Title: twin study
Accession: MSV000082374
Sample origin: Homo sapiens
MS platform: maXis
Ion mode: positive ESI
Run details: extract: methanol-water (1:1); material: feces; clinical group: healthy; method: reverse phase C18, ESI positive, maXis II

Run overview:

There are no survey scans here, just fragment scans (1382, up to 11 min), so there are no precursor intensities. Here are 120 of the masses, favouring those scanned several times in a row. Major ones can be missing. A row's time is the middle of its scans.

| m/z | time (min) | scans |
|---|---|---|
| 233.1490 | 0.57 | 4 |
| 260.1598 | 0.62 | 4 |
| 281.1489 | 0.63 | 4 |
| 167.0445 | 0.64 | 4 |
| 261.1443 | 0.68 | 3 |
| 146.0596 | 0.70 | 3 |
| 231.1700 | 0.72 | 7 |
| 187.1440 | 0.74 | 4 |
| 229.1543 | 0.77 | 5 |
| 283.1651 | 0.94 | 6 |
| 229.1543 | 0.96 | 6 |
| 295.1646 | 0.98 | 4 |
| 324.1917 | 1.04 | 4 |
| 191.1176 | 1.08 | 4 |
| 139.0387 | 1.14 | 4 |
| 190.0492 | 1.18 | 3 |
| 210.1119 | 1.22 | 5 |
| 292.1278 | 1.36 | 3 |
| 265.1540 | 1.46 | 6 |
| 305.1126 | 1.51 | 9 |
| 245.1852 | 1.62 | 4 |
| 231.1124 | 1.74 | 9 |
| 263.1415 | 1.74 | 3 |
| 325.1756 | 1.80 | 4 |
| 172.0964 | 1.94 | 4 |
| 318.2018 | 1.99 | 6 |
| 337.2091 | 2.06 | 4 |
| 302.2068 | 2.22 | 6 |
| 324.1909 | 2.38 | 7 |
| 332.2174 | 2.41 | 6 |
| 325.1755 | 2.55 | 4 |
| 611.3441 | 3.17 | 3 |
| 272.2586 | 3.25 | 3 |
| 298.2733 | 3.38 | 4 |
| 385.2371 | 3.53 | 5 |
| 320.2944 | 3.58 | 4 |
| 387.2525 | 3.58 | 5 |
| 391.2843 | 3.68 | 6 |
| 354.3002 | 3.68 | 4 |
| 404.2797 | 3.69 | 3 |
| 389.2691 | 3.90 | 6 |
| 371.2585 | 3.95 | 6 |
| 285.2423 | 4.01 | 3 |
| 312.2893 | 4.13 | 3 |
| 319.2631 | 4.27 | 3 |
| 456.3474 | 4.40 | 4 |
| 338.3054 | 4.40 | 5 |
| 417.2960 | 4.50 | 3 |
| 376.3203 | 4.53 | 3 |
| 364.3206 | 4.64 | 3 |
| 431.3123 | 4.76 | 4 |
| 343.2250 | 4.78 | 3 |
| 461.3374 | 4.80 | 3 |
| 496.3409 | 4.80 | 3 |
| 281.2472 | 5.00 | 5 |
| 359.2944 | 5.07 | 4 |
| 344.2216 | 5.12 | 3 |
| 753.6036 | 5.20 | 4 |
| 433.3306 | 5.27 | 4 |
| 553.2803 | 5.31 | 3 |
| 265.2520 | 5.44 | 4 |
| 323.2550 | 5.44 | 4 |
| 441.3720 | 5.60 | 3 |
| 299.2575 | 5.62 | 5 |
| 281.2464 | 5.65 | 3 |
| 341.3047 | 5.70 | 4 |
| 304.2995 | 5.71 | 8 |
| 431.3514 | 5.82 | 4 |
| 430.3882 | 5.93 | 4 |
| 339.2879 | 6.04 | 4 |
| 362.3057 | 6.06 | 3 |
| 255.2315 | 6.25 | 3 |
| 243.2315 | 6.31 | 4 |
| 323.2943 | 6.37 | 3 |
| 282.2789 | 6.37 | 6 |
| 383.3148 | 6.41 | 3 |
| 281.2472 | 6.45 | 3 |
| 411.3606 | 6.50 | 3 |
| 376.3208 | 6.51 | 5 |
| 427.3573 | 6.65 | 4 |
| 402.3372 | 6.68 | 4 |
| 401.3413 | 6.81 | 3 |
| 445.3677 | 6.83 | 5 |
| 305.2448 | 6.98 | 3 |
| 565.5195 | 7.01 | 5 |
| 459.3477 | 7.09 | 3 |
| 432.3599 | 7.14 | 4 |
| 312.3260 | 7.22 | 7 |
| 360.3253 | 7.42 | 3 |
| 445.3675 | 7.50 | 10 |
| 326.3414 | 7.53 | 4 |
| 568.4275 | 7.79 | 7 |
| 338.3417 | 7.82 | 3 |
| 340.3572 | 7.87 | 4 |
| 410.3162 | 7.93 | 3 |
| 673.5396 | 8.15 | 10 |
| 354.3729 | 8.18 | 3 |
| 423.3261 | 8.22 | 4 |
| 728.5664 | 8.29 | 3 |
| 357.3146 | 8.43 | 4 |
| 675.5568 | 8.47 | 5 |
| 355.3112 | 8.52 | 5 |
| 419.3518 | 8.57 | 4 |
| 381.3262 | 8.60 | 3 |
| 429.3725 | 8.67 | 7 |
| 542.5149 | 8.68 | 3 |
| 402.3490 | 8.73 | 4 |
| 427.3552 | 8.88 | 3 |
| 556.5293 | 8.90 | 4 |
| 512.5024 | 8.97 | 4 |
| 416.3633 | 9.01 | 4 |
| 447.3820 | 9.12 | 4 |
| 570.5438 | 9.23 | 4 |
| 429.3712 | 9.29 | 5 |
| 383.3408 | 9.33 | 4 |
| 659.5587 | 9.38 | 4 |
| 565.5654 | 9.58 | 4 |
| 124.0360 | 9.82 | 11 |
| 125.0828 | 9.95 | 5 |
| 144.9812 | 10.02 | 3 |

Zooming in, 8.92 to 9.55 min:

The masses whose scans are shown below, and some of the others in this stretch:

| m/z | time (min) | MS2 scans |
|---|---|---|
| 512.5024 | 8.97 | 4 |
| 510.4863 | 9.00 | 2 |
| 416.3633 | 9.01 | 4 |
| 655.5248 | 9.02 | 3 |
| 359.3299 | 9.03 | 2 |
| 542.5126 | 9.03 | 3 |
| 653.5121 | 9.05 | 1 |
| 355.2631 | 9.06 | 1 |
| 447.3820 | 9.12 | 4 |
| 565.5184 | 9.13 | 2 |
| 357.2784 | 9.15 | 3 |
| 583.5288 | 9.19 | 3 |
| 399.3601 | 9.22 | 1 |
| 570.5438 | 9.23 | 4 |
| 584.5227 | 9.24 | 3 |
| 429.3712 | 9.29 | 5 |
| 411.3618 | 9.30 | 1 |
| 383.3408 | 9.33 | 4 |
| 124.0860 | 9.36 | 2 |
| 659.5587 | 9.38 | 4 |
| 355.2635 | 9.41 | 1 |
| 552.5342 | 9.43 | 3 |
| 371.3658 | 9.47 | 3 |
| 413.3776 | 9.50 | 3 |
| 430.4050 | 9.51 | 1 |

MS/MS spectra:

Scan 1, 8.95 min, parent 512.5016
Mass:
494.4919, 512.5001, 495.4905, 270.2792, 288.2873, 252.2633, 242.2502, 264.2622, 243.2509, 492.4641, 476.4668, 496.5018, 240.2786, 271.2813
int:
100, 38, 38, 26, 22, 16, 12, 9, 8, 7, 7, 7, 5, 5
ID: Tentatively the lipid Cer 32:0;O2 (C32H65NO3, [M+H]+). This scan alone may not settle the call.
Annotated peaks: 270.2792 C17H36NO+; 288.2873 C17H38NO2+; 494.4919 C32H64NO2+ (loss of H2O); 512.5001 precursor

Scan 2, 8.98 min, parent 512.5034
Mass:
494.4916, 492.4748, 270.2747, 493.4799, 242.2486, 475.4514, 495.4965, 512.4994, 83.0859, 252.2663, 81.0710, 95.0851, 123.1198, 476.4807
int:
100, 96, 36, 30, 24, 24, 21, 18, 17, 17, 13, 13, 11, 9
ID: Likely formula C32H65NO3 ([M+H]+, ion C32H66NO3+).

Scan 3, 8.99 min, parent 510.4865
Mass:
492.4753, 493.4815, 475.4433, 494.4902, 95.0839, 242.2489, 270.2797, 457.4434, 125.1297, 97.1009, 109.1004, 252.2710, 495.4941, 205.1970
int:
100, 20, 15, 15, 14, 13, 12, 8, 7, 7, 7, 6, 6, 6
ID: Tentatively the lipid Cer 32:1;O2 (C32H63NO3, [M+H]+).
Annotated peaks: 97.1009 C7H13+; 109.1004 C8H13+; 242.2489 C15H32NO+; 270.2797 C17H36NO+; 492.4753 C32H62NO2+ (loss of H2O)

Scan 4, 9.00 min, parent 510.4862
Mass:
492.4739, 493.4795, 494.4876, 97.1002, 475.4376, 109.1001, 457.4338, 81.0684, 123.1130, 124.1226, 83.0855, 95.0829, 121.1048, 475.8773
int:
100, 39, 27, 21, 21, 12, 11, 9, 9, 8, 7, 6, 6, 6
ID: Likely formula C32H63NO3 ([M+H]+, ion C32H64NO3+).
Annotated peaks: 83.0855 C6H11+; 97.1002 C7H13+; 109.1001 C8H13+; 492.4739 C32H62NO2+ (loss of H2O)

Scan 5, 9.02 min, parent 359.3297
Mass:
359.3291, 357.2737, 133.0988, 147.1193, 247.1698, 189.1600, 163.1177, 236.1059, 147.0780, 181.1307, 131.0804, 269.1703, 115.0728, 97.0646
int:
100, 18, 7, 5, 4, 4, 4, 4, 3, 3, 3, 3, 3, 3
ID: By mass alone: 131.0804 C5H11N2O2+.

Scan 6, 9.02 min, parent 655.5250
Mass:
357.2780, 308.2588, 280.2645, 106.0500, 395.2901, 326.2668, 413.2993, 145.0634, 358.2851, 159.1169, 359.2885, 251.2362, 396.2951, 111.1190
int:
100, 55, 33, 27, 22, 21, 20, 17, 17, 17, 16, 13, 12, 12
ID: Likely formula C37H70N2O7 ([M+H]+, ion C37H71N2O7+).
Candidates for C37H70N2O7 [M+H]+, with the chance of each: NAGlySer 15:0/17:0, CCCCCCCCCCCCCCC(=O)OC(CCCCCCCC)CCCCCCCC(=O)NCC(=O)NC(CO)C(=O)O (20%); CC(C)CCCCCCCCCCCC(=O)OC(CCCCCCCCCCCC(C)C)CC(=O)NCC(=O)NC(CO)C(=O)O (11%); other (69%)
Annotated peaks: 106.0500 C3H8NO3+; 145.0634 C10H9O+; 159.1169 C12H15+; 251.2362 C17H31O+; 280.2645 C18H34NO+; 308.2588 C19H34NO2+; 326.2668 C19H36NO3+; 357.2780 C24H37O2+; 358.2851 C24H38O2+•; 359.2885 C19H39N2O4+; 395.2901 C22H39N2O4+; 396.2951 C19H42NO7+; 413.2993 C22H41N2O5+

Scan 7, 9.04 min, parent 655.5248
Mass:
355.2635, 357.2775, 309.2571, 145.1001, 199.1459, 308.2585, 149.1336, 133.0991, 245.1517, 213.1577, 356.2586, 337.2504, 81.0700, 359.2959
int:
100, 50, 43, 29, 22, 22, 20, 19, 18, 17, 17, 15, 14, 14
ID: Likely formula C42H70O5 ([M+H]+, ion C42H71O5+). Class: Steroids and steroid derivatives.
Candidates for C42H70O5 [M+H]+, with the chance of each: 12-keto lithocholic acid-oleic acid, CCCCCCCCC=CCCCCCCCC(=O)OC1CCC2(C)C(CCC3C2CC(=O)C2(C)C(C(C)CCC(=O)O)CCC32)C1 (in silico) (19%); other (81%)
Annotated peaks: 81.0700 C6H9+; 145.1001 C11H13+; 245.1517 C16H21O2+; 309.2571 C23H33+; 337.2504 C24H33O+; 355.2635 C24H35O2+; 357.2775 C24H37O2+; 359.2959 C24H39O2+

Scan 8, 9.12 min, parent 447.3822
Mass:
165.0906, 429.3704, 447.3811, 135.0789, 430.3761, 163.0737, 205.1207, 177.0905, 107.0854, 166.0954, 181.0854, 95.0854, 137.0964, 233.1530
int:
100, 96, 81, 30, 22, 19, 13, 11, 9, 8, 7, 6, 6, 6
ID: Likely formula C29H50O3 ([M+H]+, ion C29H51O3+). Class: Prenol lipids.
Candidates for C29H50O3 [M+H]+, with the chance of each: Tocopherylquinone, CC1=C(C)C(=O)C(CCC(C)(O)CCCC(C)CCCC(C)CCCC(C)C)=C(C)C1=O (50%); CC1=C(C)C(=O)C2(CCC(C)CCCC(C)CCCC(C)CCCC(C)C)OC2(C)C1=O (6%); CC1=C(C)C2=C(CCC(C)(CCCC(C)CCCC(C)CCCC(C)C)O2)C(C)(O)C1=O (6%); Cc1c(O)c(C)c2c(c1CO)OC(C)(CCCC(C)CCCC(C)CCCC(C)C)CC2 (5%); CC1=C(C)C(C)(O)C(=O)C2=C1OC(C)(CCCC(C)CCCC(C)CCCC(C)C)CC2 (4%); other (29%)
Annotated peaks: 95.0854 C7H11+; 107.0854 C8H11+; 137.0964 C9H13O+; 165.0906 C10H13O2+; 177.0905 C11H13O2+; 181.0854 C10H13O3+; 205.1207 C13H17O2+; 233.1530 C15H21O2+; 429.3704 C29H49O2+ (loss of H2O)

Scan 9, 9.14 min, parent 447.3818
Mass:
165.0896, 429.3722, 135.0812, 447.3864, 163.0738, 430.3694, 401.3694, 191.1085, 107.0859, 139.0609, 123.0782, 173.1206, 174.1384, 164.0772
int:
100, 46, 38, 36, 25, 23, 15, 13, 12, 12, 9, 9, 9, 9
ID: Likely formula C29H50O3 ([M+H]+, ion C29H51O3+). Class: Prenol lipids.
Candidates for C29H50O3 [M+H]+, with the chance of each: Cc1c(C)c2c(c(C)c1O)CCC(C)(CCCC(C)CC(O)CC(C)CCCC(C)C)O2 (14%); Cc1c(O)c(C)c2c(c1CO)OC(C)(CCCC(C)CCCC(C)CCCC(C)C)CC2 (12%); Cc1c(C)c2c(c(C)c1O)CCC(C)(CCCC(C)CCCC(C)CCC(O)C(C)C)O2 (10%); Cc1c(C)c2c(c(C)c1O)CCC(C)(CCCCCCCCCCCCCCCCO)O2 (7%); Tocopherylquinone, CC1=C(C)C(=O)C(CCC(C)(O)CCCC(C)CCCC(C)CCCC(C)C)=C(C)C1=O (7%); other (50%)
Annotated peaks: 107.0859 C8H11+; 135.0812 C9H11O+; 165.0896 C10H13O2+; 429.3722 C29H49O2+ (loss of H2O); 447.3864 precursor

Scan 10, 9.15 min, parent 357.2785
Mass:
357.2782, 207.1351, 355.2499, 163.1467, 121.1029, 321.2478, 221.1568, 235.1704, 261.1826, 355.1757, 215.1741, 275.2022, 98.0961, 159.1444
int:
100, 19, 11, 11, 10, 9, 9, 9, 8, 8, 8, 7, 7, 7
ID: Ion formula probably C24H37O2+.

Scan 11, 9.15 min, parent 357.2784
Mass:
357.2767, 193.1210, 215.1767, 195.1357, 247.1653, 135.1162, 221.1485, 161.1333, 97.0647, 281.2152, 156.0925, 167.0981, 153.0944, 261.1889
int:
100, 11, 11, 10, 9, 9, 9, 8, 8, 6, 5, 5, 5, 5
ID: Ion formula probably C24H37O2+.

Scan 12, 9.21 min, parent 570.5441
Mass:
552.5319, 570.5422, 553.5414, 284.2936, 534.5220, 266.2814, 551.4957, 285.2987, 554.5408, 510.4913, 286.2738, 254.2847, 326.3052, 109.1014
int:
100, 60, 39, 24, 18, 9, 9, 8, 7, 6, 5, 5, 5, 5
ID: Tentatively the lipid Cer 35:0;O3 (C35H71NO4, [M+H]+).
Annotated peaks: 109.1014 C8H13+; 254.2847 C17H36N+; 284.2936 C18H38NO+; 286.2738 C17H36NO2+; 326.3052 C20H40NO2+; 534.5220 C35H68NO2+ (loss of 2 H2O); 552.5319 C35H70NO3+ (loss of H2O); 570.5422 precursor

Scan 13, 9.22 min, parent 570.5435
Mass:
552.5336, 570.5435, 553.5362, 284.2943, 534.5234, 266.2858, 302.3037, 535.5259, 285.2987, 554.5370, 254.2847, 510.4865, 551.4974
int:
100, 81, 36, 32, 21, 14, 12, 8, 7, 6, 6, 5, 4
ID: Tentatively the lipid Cer 35:0;O3 (C35H71NO4, [M+H]+).
Annotated peaks: 254.2847 C17H36N+; 284.2943 C18H38NO+; 302.3037 C18H40NO2+; 510.4865 C32H64NO3+ (loss of C3H8O); 534.5234 C35H68NO2+ (loss of 2 H2O); 552.5336 C35H70NO3+ (loss of H2O); 570.5435 precursor

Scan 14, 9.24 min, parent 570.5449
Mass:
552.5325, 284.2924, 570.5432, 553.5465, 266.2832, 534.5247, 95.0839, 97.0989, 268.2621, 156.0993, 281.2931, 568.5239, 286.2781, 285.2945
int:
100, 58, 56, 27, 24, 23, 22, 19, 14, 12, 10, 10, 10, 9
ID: Tentatively the lipid Cer 35:0;O3 (C35H71NO4, [M+H]+).
Annotated peaks: 266.2832 C18H36N+; 268.2621 C17H34NO+; 284.2924 C18H38NO+; 534.5247 C35H68NO2+ (loss of 2 H2O); 552.5325 C35H70NO3+ (loss of H2O); 570.5432 precursor

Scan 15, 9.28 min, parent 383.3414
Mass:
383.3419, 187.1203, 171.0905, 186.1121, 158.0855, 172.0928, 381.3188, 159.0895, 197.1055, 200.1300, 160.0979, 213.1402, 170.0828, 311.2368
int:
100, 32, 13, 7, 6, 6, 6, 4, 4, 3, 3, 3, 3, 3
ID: Ion formula probably C26H43N2+. This scan alone may not settle the call.

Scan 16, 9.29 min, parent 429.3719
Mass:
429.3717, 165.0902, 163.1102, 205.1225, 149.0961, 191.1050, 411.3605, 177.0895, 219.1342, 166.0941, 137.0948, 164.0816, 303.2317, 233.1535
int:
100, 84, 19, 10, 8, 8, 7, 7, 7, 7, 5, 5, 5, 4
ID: Ion formula C29H49O2+; adduct and structure open. Class: Prenol lipids.
Annotated peaks: 137.0948 C9H13O+; 149.0961 C10H13O+; 165.0902 C10H13O2+; 177.0895 C11H13O2+; 191.1050 C12H15O2+; 205.1225 C13H17O2+; 233.1535 C15H21O2+; 303.2317 C20H31O2+; 411.3605 C29H47O+ (loss of H2O); 429.3717 precursor

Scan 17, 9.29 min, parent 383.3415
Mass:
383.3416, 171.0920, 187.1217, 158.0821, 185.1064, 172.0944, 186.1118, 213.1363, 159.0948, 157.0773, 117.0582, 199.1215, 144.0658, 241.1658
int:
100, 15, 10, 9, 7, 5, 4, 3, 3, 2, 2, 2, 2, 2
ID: Ion formula probably C26H43N2+.
Candidates for C26H42N2 [M+H]+, with the chance of each: 7-hexadecyl-5,6-dimethylquinoxaline, CCCCCCCCCCCCCCCCc1cc2nccnc2c(C)c1C (15%); 1-N,8-N-dioctylnaphthalene-1,8-diamine, CCCCCCCCNc1cccc2cccc(NCCCCCCCC)c12 (4%); other (81%)
Annotated peaks: 117.0582 C8H7N+•; 171.0920 C11H11N2+; 185.1064 C12H13N2+; 187.1217 C12H15N2+; 199.1215 C13H15N2+; 383.3416 precursor

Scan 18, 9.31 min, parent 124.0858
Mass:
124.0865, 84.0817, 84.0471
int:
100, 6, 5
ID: Likely formula C6H9N3 ([M+H]+, ion C6H10N3+). This scan alone may not settle the call.
Annotated peaks: 84.0817 C5H10N+ (loss of CN2); 124.0865 precursor

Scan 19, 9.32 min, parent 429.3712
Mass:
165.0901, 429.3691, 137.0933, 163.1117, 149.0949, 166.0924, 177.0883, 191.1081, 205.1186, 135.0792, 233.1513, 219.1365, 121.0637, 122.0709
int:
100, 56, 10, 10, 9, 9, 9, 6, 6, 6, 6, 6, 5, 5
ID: Likely formula C29H48O2 ([M+H]+, ion C29H49O2+).
Candidates, with the chance of each: Cc1c(C)c2c(c(C)c1O)CCC(C)(C=CCC(C)CCCC(C)CCCC(C)C)O2 as [M+H]+ (21%); Cc1c(C)c2c(c(C)c1O)CCC(C)(CCCC(C)CCCC(C)CCCC(C)(C)O)O2 as [M+H-H2O]+ (8%); Tocopherylquinone, CC1=C(C)C(=O)C(CCC(C)(O)CCCC(C)CCCC(C)CCCC(C)C)=C(C)C1=O as [M+H-H2O]+ (5%); Cc1c(C)c2c(c(C)c1O)CCC(C)(CCCC(C)CCCC(C)CCC1CC1C)O2 as [M+H]+ (3%); other (63%)
Annotated peaks: 121.0637 C8H9O+; 135.0792 C9H11O+; 149.0949 C10H13O+; 163.1117 C11H15O+; 165.0901 C10H13O2+; 219.1365 C14H19O2+; 429.3691 precursor

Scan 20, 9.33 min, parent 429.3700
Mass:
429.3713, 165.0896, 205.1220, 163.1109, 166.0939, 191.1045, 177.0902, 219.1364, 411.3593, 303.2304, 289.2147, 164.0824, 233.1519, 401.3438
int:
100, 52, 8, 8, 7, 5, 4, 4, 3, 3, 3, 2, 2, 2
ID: Ion formula C29H49O2+; adduct and structure open. Class: Prenol lipids.
Candidates for C29H48O2 [M+H]+, with the chance of each: Cc1c(C)c2c(c(C)c1O)CCC(C)(C=CCC(C)CCCC(C)CCCC(C)C)O2 (26%); other (74%)
Annotated peaks: 163.1109 C11H15O+; 165.0896 C10H13O2+; 177.0902 C11H13O2+; 205.1220 C13H17O2+; 219.1364 C14H19O2+; 233.1519 C15H21O2+; 289.2147 C19H29O2+; 303.2304 C20H31O2+; 411.3593 C29H47O+ (loss of H2O); 429.3713 precursor

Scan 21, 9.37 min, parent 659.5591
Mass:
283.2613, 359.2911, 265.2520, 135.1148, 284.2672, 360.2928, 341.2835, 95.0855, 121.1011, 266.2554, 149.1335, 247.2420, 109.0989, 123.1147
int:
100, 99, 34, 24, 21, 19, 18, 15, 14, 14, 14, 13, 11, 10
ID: Ion formula probably C42H75O5+. This scan alone may not settle the call.

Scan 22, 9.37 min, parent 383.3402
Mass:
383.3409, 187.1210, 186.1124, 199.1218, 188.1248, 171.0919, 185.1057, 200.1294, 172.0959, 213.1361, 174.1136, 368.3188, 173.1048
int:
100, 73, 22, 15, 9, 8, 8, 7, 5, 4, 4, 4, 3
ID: Ion formula probably C26H43N2+. This scan alone may not settle the call.

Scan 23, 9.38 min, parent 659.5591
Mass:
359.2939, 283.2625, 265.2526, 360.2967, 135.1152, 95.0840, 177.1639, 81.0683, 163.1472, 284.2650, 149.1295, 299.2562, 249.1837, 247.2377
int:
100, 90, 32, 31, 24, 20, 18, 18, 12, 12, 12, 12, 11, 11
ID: Likely formula C42H74O5 ([M+H]+, ion C42H75O5+). Class: Steroids and steroid derivatives.
Annotated peaks: 163.1472 C12H19+; 177.1639 C13H21+; 249.1837 C16H25O2+; 265.2526 C18H33O+; 283.2625 C18H35O2+; 299.2562 C18H35O3+; 359.2939 C24H39O2+

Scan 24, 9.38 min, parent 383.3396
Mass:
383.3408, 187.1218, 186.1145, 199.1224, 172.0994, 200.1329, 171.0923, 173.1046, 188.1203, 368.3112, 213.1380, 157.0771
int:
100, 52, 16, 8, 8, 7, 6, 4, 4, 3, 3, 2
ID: Ion formula probably C26H43N2+.
Annotated peaks: 171.0923 C11H11N2+; 172.0994 C11H12N2+•; 186.1145 C12H14N2+•; 187.1218 C12H15N2+; 199.1224 C13H15N2+; 213.1380 C14H17N2+; 383.3408 precursor

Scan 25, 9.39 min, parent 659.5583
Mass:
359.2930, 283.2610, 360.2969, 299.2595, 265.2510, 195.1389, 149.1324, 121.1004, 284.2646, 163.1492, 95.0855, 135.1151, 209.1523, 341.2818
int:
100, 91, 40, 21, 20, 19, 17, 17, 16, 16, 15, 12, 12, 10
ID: Likely formula C42H74O5 ([M+H]+, ion C42H75O5+). Class: Steroids and steroid derivatives.
Annotated peaks: 95.0855 C7H11+; 121.1004 C9H13+; 149.1324 C11H17+; 195.1389 C12H19O2+; 209.1523 C13H21O2+; 265.2510 C18H33O+; 283.2610 C18H35O2+; 299.2595 C18H35O3+; 341.2818 C24H37O+; 359.2930 C24H39O2+

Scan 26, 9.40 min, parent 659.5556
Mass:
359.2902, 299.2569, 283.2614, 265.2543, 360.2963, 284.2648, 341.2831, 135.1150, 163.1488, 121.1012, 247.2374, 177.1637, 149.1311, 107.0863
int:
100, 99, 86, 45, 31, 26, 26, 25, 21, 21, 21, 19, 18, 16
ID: Likely formula C42H74O5 ([M+H]+, ion C42H75O5+). Class: Steroids and steroid derivatives.
Annotated peaks: 107.0863 C8H11+; 121.1012 C9H13+; 149.1311 C11H17+; 163.1488 C12H19+; 177.1637 C13H21+; 283.2614 C18H35O2+; 299.2569 C18H35O3+; 341.2831 C24H37O+

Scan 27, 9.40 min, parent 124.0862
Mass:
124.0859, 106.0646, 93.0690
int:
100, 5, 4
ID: Ion formula probably C6H10N3+. This scan alone may not settle the call.

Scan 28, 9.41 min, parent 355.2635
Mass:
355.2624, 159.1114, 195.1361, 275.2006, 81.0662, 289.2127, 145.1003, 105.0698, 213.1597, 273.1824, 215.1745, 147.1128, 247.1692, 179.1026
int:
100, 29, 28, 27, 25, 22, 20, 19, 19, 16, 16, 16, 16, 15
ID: Ion formula probably C24H35O2+. Some main peaks are unassigned, so the spectrum may be mixed.

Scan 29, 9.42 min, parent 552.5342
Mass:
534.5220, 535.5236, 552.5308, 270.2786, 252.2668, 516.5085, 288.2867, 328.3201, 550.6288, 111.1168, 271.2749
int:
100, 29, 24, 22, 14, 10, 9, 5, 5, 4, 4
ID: Likely formula C35H69NO3 ([M+H]+, ion C35H70NO3+). Class: Sphingolipids.
Annotated peaks: 111.1168 C8H15+; 252.2668 C17H34N+; 270.2786 C17H36NO+; 328.3201 C20H42NO2+; 534.5220 C35H68NO2+ (loss of H2O); 552.5308 precursor

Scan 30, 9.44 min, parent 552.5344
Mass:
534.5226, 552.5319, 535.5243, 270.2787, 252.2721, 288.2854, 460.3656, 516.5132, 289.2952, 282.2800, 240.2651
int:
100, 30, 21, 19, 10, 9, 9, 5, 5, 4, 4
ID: Mass differences fit H2O to 534.5226. Ranked ion formulas (unconfirmed): C35H70NO3+, score 0.94. Top candidate: [M+H]+ of C35H69NO3. Assuming C35H70NO3+: fragments: 534.5226 C35H68NO2+, 516.5132 C35H66NO+, 282.2800 C18H36NO+, 270.2787 C17H36NO+. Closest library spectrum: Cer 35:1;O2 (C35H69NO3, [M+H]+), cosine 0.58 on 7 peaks; too weak to name it.

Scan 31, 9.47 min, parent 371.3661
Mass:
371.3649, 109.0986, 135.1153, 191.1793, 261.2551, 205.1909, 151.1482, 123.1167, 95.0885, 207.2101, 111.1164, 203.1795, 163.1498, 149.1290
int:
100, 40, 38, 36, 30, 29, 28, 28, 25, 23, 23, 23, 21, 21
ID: Ion formula probably C27H47+.

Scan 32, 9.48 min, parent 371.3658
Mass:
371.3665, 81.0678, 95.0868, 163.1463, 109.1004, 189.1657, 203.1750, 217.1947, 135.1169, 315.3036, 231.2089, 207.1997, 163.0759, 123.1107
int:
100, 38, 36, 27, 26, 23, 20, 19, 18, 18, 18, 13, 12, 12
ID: Ion formula probably C27H47+.

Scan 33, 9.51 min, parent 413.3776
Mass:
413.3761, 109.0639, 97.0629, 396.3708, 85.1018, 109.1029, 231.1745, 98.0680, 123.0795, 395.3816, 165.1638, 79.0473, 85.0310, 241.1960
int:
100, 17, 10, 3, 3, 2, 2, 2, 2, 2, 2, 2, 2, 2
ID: Ion formula C29H49O+; adduct and structure open. Class: Steroids and steroid derivatives.
Candidates for C29H48O [M+H]+, with the chance of each: CC(C)CCCC(C)C1CCC2C3C(CCC12C)C1(C)CCC(=O)C=C1CC3(C)C (6%); CCC1CC2=CC(=O)CCC2(C)C2CCC3(C)C(C(C)CCCC(C)C)CCC3C12 (6%); other (88%)
Annotated peaks: 85.1018 C6H13+; 109.0639 C7H9O+; 123.0795 C8H11O+; 165.1638 C12H21+; 231.1745 C16H23O+; 241.1960 C18H25+; 413.3761 precursor

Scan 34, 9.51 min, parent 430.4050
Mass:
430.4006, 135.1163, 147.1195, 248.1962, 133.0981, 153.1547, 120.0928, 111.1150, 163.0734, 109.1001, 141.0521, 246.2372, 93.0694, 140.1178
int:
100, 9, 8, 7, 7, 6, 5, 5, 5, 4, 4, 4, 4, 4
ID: By mass alone: 135.1163 C10H15+, 93.0694 C7H9+.

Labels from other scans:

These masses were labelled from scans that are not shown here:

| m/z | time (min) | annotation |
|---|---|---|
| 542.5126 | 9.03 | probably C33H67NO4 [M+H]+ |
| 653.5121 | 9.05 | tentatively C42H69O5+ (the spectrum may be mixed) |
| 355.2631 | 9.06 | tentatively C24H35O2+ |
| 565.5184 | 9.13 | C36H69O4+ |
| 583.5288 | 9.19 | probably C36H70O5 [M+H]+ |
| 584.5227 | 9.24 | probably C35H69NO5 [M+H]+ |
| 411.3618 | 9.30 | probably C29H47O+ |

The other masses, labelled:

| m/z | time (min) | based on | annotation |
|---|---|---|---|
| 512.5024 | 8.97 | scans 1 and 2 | tentatively Cer 32:0;O2, C32H65NO3 [M+H]+ |
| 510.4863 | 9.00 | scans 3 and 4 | tentatively Cer 32:1;O2, C32H63NO3 [M+H]+ |
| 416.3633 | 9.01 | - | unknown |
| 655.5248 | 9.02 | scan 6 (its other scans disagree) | probably C37H70N2O7 [M+H]+ |
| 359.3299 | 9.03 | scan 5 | unknown |
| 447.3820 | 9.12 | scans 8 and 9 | probably C29H50O3 [M+H]+ |
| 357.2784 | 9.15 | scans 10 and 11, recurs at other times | tentatively C24H37O2+ (perhaps background, or a peak's tail) |
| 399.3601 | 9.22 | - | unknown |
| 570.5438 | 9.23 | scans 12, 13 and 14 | tentatively Cer 35:0;O3, C35H71NO4 [M+H]+ |
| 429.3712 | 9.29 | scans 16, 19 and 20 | probably C29H48O2 [M+H]+ |
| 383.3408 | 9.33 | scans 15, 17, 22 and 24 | tentatively C26H43N2+ |
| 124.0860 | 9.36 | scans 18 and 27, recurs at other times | probably C6H9N3 [M+H]+ (perhaps background, or a peak's tail) |
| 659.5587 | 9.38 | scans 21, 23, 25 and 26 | probably C42H74O5 [M+H]+ |
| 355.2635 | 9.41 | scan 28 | tentatively C24H35O2+ (the spectrum may be mixed) |
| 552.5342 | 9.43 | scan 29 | probably C35H69NO3 [M+H]+ |
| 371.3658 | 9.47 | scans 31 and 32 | tentatively C27H47+ |
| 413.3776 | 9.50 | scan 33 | C29H49O+ |
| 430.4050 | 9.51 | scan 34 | unknown |